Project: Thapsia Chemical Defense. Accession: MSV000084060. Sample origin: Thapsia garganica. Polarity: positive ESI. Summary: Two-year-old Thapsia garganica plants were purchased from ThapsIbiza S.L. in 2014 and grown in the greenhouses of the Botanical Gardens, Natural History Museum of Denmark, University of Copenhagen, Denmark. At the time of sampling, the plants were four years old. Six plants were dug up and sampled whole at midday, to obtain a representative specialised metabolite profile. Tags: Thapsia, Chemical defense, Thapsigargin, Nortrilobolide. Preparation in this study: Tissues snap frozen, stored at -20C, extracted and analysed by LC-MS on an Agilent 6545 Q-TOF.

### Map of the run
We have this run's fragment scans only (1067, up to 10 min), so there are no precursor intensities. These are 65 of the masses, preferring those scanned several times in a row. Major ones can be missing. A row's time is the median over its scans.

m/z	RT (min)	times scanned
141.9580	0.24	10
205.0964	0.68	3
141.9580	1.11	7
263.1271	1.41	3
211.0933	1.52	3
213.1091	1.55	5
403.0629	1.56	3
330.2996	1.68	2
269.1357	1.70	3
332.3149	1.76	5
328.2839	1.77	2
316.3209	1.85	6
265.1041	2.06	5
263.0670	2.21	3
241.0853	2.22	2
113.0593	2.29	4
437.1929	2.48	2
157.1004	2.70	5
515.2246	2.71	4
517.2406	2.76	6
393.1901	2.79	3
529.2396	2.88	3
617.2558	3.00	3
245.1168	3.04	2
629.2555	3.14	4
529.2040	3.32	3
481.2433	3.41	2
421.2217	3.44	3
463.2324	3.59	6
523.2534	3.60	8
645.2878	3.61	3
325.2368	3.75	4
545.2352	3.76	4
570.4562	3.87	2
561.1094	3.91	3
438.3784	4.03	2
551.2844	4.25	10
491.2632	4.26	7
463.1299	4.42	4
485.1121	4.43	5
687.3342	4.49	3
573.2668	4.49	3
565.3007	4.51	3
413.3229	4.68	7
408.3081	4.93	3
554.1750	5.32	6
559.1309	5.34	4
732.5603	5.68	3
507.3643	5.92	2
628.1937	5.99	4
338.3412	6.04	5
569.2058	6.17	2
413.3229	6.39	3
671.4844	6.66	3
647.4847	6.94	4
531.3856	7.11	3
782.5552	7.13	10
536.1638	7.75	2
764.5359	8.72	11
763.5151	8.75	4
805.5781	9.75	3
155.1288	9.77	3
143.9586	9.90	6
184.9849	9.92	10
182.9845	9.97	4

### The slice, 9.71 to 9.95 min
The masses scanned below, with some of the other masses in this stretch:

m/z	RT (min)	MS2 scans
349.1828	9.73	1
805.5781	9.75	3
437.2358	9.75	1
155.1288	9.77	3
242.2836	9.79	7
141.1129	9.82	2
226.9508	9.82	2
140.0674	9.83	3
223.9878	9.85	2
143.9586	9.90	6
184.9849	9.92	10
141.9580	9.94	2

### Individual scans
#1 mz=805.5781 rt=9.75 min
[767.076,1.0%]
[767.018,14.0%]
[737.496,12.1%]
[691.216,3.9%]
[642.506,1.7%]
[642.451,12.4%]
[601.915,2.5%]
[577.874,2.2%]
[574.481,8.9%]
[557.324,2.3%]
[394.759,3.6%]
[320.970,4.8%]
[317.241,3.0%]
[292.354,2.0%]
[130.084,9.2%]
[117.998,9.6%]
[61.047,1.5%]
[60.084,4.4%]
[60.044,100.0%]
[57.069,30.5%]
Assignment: Small ions: 60.044 C2H6NO+, 57.069 C4H9+.

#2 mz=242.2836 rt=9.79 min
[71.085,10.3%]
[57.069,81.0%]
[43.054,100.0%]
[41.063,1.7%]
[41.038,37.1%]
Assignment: Ion formula C16H36N+; adduct and structure open. Estimated probability 1.00. Class: Organonitrogen compounds.
Annotated peaks:
71.085: C5H11+
57.069: C4H9+
43.054: C3H7+
41.038: C3H5+

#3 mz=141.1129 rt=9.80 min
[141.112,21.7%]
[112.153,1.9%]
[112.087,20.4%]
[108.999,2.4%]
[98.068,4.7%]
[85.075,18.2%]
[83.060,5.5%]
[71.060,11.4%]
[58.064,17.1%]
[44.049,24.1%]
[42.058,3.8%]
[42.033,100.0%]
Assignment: Methenamine, C6H12N4, [M+H]+, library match (level 2). SMILES C1N2CN3CN1CN(C2)C3 Stereochemistry is not determined.
Annotated peaks:
141.112: C6H13N4+ precursor
112.087: C5H10N3+ (loss of CH3N)
85.075: C4H9N2+ (loss of C2H4N2)
83.060: C4H7N2+ (loss of C2H6N2)
71.060: C3H7N2+ (loss of C3H6N2)
58.064: C3H8N+ (loss of C3H5N3)
44.049: C2H6N+ (loss of C4H7N3)
42.033: C2H4N+ (loss of C4H9N3)

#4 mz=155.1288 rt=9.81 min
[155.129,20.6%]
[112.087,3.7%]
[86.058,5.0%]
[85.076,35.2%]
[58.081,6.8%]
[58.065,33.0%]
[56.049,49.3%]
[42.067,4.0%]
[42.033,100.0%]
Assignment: Likely formula C7H14N4 ([M+H]+, ion C7H15N4+). Estimated probability 0.95.
Ranked candidates:
1,3,6,8-tetrazatricyclo[4.3.1.13,8]undecane, C1CN2CN3CN1CN(C2)C3 as [M+H]+ 23%
2-methyl-1,3,5,7-tetrazatricyclo[3.3.1.13,7]decane, CC1N2CN3CN(C2)CN1C3 as [M+H]+ 8%
1-methyl-3,5,7-triaza-1-azoniatricyclo[3.3.1.13,7]decane, C[N+]12CN3CN(CN(C3)C1)C2 as [M]+ 7%
none of these 62%
Annotated peaks:
155.129: C7H15N4+ precursor
85.076: C4H9N2+ (loss of C3H6N2)
58.065: C3H8N+ (loss of C4H7N3)
56.049: C3H6N+ (loss of C4H9N3)
42.033: C2H4N+

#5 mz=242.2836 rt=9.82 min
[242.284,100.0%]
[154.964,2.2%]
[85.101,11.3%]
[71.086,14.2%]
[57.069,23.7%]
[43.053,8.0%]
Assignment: Ion formula C16H36N+; adduct and structure open. Estimated probability 1.00. Class: Organonitrogen compounds.
Annotated peaks:
242.284: C16H36N+ precursor
85.101: C6H13+
71.086: C5H11+
57.069: C4H9+
43.053: C3H7+

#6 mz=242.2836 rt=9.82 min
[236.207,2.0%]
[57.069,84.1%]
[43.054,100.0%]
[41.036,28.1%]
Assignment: Ion formula C16H36N+; adduct and structure open. Estimated probability 1.00. Class: Organonitrogen compounds.
Annotated peaks:
57.069: C4H9+
43.054: C3H7+

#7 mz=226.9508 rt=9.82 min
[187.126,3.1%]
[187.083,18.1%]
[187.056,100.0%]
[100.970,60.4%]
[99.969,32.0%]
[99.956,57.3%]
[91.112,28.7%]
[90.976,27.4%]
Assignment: Reads as salt cluster ion. A better scan would help confirm this. Estimated probability 0.95.

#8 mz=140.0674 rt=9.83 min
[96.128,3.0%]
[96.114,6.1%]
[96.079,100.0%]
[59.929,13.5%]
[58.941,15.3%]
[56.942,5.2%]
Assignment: Likely formula C5H11NO2 ([M+Na]+, ion C5H11NNaO2+). A better scan would help confirm this. Estimated probability 0.71.
Ranked candidates for C5H11NO2 [M+Na]+:
VALINE, CC(C)C(N)C(=O)O 9%
CNC(C)(C)C(=O)O 3%
none of these 88%
Annotated peaks:
96.079: C4H11NNa+ (loss of CO2)

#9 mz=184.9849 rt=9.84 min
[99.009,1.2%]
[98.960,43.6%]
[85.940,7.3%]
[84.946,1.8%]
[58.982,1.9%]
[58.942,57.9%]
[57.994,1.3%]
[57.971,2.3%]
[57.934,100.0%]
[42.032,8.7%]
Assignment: Reads as inorganic or metal-containing ion. Estimated probability 0.80.

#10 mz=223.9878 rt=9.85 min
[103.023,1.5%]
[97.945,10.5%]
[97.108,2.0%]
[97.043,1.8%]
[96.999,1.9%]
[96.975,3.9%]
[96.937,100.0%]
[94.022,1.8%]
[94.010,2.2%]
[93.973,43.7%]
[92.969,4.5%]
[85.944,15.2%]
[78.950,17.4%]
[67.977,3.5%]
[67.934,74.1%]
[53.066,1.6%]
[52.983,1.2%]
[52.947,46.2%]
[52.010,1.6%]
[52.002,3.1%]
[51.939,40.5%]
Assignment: Reads as inorganic or metal-containing ion. Estimated probability 0.80.

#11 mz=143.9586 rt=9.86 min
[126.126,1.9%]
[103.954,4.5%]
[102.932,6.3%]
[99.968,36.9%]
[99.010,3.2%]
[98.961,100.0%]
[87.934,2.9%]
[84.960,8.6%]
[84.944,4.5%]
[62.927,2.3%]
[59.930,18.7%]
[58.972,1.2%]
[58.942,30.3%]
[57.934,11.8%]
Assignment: Reads as inorganic or metal-containing ion. Estimated probability 0.80.

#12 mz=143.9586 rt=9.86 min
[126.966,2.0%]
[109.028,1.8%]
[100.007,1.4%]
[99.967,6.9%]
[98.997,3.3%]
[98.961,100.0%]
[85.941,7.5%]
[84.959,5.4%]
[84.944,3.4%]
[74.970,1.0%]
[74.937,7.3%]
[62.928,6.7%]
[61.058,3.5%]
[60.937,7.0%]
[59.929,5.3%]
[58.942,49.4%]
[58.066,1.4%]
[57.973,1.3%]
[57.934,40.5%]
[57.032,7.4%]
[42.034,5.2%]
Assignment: Reads as inorganic or metal-containing ion. Estimated probability 0.80.

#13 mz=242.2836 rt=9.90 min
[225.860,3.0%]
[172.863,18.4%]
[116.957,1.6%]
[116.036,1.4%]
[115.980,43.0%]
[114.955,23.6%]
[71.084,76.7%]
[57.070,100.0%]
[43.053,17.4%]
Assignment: Ion formula C16H36N+; adduct and structure open. Estimated probability 1.00.
Annotated peaks:
71.084: C5H11+
57.070: C4H9+
43.053: C3H7+

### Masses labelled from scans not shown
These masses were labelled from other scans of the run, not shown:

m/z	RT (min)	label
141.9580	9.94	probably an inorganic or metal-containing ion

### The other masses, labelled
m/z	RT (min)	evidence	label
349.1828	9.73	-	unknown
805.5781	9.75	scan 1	unknown
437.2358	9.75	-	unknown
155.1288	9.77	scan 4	probably C7H14N4 [M+H]+
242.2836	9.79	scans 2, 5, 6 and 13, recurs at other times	C16H36N+ (perhaps background, or a peak's tail)
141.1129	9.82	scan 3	putatively Methenamine, C6H12N4 [M+H]+, usually a lab contaminant
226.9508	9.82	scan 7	probably a salt cluster ion
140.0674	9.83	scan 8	probably C5H11NO2 [M+Na]+
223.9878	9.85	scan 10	probably an inorganic or metal-containing ion
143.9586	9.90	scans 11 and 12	probably an inorganic or metal-containing ion
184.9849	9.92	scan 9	probably an inorganic or metal-containing ion